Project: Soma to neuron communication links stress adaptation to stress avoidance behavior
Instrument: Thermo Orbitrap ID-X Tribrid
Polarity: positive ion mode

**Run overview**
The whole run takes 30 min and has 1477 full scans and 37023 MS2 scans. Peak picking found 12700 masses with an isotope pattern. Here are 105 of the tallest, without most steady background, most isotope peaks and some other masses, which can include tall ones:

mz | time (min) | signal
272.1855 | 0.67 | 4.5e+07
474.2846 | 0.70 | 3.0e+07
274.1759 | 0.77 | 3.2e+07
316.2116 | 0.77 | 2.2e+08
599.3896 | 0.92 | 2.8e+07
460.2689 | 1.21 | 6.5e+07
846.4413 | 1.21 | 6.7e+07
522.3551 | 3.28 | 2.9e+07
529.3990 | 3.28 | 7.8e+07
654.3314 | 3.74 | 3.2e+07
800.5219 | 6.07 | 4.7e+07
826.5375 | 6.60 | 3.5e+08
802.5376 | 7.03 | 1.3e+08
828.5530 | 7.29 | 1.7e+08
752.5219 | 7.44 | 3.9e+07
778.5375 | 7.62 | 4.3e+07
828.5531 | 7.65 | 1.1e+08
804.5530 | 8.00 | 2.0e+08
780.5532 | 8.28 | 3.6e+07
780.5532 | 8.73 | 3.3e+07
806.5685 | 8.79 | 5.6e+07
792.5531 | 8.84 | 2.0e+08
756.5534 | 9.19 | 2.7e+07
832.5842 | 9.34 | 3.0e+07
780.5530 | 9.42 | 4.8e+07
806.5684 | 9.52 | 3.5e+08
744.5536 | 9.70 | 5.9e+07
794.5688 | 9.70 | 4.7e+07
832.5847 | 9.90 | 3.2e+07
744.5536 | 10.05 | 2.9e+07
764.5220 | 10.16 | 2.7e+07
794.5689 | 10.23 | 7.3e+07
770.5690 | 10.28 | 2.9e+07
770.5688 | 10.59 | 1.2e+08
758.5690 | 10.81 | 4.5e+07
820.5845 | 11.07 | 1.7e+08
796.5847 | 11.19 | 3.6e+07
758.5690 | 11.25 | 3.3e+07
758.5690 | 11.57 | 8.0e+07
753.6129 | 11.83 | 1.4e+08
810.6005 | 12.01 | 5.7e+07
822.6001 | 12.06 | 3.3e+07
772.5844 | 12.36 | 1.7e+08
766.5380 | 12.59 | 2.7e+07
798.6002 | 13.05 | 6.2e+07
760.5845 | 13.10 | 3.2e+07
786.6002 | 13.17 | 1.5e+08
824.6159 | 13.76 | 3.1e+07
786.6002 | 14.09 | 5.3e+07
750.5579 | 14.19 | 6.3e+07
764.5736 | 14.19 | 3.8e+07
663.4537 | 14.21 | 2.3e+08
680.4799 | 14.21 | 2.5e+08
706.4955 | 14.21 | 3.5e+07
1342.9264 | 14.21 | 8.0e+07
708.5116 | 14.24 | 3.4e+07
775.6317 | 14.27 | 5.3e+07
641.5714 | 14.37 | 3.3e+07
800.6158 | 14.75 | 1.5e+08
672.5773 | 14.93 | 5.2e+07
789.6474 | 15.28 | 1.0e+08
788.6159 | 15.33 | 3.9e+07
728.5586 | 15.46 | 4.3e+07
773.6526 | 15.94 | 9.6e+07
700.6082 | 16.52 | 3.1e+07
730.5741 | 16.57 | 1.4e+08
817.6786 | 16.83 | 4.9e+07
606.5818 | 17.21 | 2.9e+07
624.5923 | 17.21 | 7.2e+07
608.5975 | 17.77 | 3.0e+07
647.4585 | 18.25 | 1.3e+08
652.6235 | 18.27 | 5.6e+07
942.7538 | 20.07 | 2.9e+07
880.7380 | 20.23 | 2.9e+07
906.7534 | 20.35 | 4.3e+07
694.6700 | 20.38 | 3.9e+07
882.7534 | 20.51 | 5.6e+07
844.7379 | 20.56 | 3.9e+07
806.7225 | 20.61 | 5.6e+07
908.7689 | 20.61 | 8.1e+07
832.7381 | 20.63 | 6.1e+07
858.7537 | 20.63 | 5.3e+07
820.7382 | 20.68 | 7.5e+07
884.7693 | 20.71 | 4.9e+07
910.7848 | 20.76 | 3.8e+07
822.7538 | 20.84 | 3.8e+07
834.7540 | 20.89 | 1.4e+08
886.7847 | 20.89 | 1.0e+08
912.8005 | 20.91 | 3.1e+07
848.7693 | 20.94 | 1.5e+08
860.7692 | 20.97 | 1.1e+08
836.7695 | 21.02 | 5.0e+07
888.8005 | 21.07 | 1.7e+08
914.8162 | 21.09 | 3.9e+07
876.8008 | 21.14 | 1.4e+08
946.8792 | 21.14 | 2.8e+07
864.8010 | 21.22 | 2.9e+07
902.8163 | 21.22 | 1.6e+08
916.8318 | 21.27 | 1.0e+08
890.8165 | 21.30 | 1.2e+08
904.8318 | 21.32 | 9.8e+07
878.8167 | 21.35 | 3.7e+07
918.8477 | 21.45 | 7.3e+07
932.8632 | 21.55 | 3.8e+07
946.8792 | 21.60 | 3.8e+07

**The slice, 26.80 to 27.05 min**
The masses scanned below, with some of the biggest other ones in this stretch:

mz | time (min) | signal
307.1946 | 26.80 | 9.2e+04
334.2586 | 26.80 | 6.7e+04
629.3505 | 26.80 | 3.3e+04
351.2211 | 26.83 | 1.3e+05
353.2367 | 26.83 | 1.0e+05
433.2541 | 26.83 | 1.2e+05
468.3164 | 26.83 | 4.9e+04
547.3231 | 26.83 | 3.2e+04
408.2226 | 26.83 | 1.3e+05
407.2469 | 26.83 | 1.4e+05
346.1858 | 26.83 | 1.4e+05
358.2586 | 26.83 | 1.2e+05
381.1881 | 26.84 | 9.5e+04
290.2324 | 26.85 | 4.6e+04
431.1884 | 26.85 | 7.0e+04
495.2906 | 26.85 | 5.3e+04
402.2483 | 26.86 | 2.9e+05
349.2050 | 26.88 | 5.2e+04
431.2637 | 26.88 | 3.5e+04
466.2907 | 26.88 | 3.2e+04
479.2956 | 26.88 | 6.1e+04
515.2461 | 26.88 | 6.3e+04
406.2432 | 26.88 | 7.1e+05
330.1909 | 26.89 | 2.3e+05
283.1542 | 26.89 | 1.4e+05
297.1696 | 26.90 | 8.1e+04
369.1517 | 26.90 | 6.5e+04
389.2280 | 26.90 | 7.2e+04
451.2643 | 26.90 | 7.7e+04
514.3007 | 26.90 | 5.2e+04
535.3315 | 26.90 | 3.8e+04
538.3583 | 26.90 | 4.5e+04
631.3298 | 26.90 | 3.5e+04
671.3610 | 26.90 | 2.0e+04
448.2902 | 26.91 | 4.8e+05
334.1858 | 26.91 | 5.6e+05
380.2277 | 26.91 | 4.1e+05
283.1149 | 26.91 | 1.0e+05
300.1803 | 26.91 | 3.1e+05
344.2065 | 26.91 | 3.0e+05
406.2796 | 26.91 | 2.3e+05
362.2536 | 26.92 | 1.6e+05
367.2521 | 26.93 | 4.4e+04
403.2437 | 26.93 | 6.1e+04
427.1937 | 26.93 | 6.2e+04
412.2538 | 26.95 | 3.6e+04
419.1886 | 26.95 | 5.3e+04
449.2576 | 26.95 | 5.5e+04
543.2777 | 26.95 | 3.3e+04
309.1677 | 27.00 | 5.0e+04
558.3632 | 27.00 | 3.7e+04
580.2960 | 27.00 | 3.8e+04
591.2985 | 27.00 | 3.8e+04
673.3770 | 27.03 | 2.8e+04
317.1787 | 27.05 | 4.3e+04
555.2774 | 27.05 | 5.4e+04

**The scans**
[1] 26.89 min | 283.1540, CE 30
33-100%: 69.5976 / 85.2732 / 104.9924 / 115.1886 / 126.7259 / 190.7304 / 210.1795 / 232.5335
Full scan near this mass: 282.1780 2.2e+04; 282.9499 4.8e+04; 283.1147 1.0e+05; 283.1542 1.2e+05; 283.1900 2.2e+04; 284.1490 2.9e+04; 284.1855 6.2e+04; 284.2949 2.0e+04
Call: Ion formula C15H23O5+; adduct and structure open. May be an in-source fragment. Much of the strong signal is not assigned to this ion. The spectrum may be mixed.

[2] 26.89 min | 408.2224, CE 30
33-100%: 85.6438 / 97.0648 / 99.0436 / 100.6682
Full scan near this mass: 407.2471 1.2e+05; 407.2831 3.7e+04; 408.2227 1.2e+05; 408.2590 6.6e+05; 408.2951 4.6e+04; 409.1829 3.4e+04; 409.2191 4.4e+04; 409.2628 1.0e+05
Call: Tentative composition C18H34NO9+. This ion alone may not settle the call. The spectrum may be mixed.
Peaks: 99.0436 = C5H7O2+; 97.0648 = C6H9O+

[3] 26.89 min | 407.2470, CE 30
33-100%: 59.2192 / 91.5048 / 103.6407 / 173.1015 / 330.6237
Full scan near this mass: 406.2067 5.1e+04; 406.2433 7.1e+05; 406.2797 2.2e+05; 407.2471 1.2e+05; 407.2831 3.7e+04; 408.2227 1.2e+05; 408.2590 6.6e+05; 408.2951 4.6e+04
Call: Tentative composition C19H36NO8+. The selected precursor is its M+1 isotope peak.

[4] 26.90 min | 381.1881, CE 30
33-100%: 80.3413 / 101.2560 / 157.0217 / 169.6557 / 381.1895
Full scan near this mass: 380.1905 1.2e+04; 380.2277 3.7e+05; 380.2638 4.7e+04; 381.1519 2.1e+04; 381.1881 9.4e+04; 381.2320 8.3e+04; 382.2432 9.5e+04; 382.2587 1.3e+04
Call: Tentative composition C18H30NaO7+. This ion alone may not settle the call. Much of the strong signal is not assigned to this ion. The spectrum may be mixed.

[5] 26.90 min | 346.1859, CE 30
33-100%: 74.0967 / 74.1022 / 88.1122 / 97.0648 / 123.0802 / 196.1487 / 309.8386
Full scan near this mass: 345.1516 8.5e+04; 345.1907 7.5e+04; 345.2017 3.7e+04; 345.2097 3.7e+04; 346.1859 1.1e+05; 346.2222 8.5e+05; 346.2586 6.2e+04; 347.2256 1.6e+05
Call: Tentative composition C16H28NO7+. A better scan would help confirm this. The spectrum may be mixed.
Peaks: 123.0802 = C8H11O+; 97.0648 = C6H9O+; 88.1122 = C5H14N+; 74.0967 = C4H12N+

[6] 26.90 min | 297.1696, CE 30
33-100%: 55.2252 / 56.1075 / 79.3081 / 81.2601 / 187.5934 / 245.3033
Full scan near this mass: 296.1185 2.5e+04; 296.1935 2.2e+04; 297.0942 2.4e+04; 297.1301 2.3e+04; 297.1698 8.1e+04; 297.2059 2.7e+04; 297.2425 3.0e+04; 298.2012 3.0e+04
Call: Tentative composition C16H25O5+. This ion alone may not settle the call. Much of the strong signal is not assigned to this ion. The spectrum may be mixed.

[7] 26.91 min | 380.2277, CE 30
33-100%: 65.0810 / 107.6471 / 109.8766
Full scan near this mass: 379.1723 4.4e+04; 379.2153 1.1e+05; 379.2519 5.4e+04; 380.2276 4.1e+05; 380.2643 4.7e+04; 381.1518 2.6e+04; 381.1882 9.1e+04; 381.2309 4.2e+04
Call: Ion formula C17H34NO8+; adduct and structure open. A better scan would help confirm this. Much of the strong signal is not assigned to this ion.

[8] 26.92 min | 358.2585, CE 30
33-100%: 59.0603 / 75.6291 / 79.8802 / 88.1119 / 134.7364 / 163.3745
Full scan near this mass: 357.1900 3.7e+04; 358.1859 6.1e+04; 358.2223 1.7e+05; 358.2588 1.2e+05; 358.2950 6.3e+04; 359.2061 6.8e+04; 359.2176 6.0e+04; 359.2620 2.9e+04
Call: Tentative composition C19H36NO5+. A better scan would help confirm this. Much of the strong signal is not assigned to this ion. The spectrum may be mixed.

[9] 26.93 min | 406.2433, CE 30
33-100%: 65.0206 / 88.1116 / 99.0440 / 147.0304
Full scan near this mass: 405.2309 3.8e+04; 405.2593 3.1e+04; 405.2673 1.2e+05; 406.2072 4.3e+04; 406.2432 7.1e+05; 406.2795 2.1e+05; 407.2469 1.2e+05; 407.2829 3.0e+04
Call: Tentative composition C19H36NO8+. A better scan would help confirm this.
Structure candidates for C19H32O8 [M+NH4]+, most likely first: C=CC(=O)OCCOCC(CC)(COCCOC)COCCOC(=O)C=C, p=21%; none of these, p=79%
Peaks: 147.0304 = C8H5NO2+•; 99.0440 = C5H7O2+; 88.1116 = C5H14N+

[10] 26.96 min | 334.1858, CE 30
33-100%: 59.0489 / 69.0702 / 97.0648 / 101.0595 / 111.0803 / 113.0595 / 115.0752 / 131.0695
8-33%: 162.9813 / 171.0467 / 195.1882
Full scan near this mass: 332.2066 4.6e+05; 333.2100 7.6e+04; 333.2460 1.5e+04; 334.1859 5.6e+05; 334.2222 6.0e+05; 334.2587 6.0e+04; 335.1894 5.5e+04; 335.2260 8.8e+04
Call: Likely formula C15H24O7 ([M+NH4]+, ion C15H28NO7+). The spectrum may be mixed.
Peaks: 131.0695 = C6H11O3+; 115.0752 = C6H11O2+; 113.0595 = C6H9O2+; 111.0803 = C7H11O+; 101.0595 = C5H9O2+; 97.0648 = C6H9O+; 69.0702 = C5H9+; 59.0489 = C3H7O+

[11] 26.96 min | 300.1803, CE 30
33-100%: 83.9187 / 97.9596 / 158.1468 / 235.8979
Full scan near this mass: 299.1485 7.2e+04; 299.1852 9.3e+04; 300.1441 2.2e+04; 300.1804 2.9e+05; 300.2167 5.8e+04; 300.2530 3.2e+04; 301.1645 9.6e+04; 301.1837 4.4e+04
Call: Ion formula C15H26NO5+; adduct and structure open. A better scan would help confirm this. Much of the strong signal is not assigned to this ion.

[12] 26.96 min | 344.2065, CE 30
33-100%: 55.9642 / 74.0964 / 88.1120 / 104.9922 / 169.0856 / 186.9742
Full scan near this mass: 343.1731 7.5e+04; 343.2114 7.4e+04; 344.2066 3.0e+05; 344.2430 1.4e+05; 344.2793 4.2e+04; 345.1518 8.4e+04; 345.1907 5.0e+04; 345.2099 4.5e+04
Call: Tentative composition C17H30NO6+. A better scan would help confirm this.
Peaks: 169.0856 = C9H13O3+ (loss of C8H17NO3); 88.1120 = C5H14N+; 74.0964 = C4H12N+

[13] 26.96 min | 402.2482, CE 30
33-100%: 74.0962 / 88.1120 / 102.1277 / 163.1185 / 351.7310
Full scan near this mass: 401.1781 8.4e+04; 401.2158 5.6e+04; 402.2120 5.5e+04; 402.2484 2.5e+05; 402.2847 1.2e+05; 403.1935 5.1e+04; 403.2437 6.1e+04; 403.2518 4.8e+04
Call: Tentative composition C20H36NO7+. This ion alone may not settle the call.
Peaks: 102.1277 = C6H16N+; 88.1120 = C5H14N+; 74.0962 = C4H12N+

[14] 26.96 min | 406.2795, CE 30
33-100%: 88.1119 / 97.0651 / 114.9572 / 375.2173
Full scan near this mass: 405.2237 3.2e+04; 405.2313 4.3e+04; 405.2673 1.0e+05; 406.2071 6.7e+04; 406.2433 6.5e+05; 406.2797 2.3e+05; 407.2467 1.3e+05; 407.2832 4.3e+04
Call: Tentative composition C20H40NO7+. A better scan would help confirm this. The spectrum may be mixed.
Peaks: 97.0651 = C6H9O+; 88.1119 = C5H14N+

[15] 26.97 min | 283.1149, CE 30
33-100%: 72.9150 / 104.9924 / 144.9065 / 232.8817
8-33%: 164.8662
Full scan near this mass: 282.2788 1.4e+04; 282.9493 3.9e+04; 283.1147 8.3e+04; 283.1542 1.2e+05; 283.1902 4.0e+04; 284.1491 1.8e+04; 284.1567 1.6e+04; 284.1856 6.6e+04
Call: Tentative composition C12H20NaO6+. This ion alone may not settle the call. Much of the strong signal is not assigned to this ion. The spectrum may be mixed.

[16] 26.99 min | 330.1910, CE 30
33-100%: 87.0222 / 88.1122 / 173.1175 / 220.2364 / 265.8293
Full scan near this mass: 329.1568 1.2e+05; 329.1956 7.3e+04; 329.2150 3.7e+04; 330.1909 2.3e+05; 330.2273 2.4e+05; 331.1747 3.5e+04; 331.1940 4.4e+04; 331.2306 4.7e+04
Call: Tentative composition C16H28NO6+. The spectrum may be mixed.
Peaks: 173.1175 = C9H17O3+ (loss of C7H11NO3); 88.1122 = C5H14N+

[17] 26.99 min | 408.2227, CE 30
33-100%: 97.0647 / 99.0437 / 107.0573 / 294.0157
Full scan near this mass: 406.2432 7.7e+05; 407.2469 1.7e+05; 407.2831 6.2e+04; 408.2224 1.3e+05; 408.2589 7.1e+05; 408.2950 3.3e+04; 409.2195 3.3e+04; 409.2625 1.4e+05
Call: Tentative composition C18H34NO9+. This ion alone may not settle the call. The spectrum may be mixed.
Peaks: 99.0437 = C5H7O2+; 97.0647 = C6H9O+

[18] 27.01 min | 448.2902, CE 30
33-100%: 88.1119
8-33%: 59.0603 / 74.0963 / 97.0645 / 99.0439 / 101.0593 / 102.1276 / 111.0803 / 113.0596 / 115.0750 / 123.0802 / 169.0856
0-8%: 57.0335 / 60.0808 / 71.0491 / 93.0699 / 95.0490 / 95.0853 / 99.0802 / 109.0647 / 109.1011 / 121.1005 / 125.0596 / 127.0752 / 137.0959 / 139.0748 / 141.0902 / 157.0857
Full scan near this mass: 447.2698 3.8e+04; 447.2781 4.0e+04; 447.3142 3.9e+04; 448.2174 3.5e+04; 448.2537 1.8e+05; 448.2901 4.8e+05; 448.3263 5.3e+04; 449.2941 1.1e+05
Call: Ion formula C22H42NO8+; adduct and structure open.
Peaks: 169.0856 = C9H13O3+; 157.0857 = C8H13O3+; 141.0902 = C8H13O2+; 139.0748 = C8H11O2+; 137.0959 = C9H13O+; 127.0752 = C7H11O2+; 125.0596 = C7H9O2+; 123.0802 = C8H11O+; 121.1005 = C9H13+; 115.0750 = C6H11O2+; 113.0596 = C6H9O2+; 111.0803 = C7H11O+; 109.1011 = C8H13+; 109.0647 = C7H9O+; 101.0593 = C5H9O2+; 99.0802 = C6H11O+; 99.0439 = C5H7O2+; 97.0645 = C6H9O+; 95.0853 = C7H11+; 95.0490 = C6H7O+; 57.0335 = C3H5O+

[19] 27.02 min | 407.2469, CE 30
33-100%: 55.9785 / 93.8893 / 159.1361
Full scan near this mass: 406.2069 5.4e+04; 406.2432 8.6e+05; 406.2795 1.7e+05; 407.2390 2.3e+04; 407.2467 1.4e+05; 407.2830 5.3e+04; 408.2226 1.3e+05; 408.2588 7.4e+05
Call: Tentative composition C19H36NO8+. The selected precursor is its M+1 isotope peak.

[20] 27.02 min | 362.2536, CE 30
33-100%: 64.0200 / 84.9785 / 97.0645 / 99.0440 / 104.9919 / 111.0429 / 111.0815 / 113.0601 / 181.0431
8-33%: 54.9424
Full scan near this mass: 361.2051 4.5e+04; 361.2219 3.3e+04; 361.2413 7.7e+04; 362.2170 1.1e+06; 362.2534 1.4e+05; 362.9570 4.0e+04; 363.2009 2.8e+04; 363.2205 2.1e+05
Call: Tentative composition C18H36NO6+. A better scan would help confirm this. The spectrum may be mixed.
Peaks: 113.0601 = C6H9O2+; 111.0429 = C6H7O2+; 99.0440 = C5H7O2+; 97.0645 = C6H9O+

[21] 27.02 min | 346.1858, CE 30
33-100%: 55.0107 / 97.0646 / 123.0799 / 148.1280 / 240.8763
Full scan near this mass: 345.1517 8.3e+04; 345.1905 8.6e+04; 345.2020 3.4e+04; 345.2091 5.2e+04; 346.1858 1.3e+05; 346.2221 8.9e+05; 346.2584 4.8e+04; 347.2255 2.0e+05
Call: Tentative composition C16H28NO7+. A better scan would help confirm this. Much of the strong signal is not assigned to this ion. The spectrum may be mixed.

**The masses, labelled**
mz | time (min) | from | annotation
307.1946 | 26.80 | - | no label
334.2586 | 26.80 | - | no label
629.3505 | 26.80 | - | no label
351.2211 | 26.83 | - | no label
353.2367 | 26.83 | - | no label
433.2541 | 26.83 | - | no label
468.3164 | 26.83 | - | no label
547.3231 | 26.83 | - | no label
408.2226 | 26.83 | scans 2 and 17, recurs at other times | tentatively C18H34NO9+ (the spectrum may be mixed) (perhaps background, or a peak's tail)
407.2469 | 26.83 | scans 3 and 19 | perhaps an isotope peak of C19H36NO8+
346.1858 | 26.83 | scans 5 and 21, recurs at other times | tentatively C16H28NO7+ (the spectrum may be mixed) (perhaps background, or a peak's tail)
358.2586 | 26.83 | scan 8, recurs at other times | tentatively C19H36NO5+ (the spectrum may be mixed) (perhaps background, or a peak's tail)
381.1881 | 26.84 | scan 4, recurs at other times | tentatively C18H30NaO7+ (the spectrum may be mixed) (perhaps background, or a peak's tail)
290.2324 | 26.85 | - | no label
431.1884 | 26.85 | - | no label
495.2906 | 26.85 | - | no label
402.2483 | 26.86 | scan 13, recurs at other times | tentatively C20H36NO7+ (perhaps background, or a peak's tail)
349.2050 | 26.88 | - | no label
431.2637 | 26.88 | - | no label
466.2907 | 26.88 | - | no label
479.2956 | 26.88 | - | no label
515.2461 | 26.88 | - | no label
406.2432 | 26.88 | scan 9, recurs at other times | tentatively C19H36NO8+ (perhaps background, or a peak's tail)
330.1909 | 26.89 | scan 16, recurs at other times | tentatively C16H28NO6+ (the spectrum may be mixed) (perhaps background, or a peak's tail)
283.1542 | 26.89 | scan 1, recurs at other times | probably C15H23O5+ (the spectrum may be mixed) (perhaps background, or a peak's tail)
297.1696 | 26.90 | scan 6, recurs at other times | tentatively C16H25O5+ (the spectrum may be mixed) (perhaps background, or a peak's tail)
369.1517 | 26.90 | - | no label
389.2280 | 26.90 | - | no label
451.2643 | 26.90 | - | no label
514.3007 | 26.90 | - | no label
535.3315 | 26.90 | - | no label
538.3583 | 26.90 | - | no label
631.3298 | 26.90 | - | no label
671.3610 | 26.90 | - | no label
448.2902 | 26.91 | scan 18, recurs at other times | C22H42NO8+ (perhaps background, or a peak's tail)
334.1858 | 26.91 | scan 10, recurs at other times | probably C15H24O7 [M+NH4]+ (the spectrum may be mixed) (perhaps background, or a peak's tail)
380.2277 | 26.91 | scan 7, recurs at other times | probably C17H34NO8+ (the spectrum may be mixed) (perhaps background, or a peak's tail)
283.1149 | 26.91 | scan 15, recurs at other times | tentatively C12H20NaO6+ (the spectrum may be mixed) (perhaps background, or a peak's tail)
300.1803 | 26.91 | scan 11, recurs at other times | probably C15H26NO5+ (the spectrum may be mixed) (perhaps background, or a peak's tail)
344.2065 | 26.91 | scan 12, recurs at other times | tentatively C17H30NO6+ (perhaps background, or a peak's tail)
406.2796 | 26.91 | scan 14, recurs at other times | tentatively C20H40NO7+ (the spectrum may be mixed) (perhaps background, or a peak's tail)
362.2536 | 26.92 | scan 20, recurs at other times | tentatively C18H36NO6+ (the spectrum may be mixed) (perhaps background, or a peak's tail)
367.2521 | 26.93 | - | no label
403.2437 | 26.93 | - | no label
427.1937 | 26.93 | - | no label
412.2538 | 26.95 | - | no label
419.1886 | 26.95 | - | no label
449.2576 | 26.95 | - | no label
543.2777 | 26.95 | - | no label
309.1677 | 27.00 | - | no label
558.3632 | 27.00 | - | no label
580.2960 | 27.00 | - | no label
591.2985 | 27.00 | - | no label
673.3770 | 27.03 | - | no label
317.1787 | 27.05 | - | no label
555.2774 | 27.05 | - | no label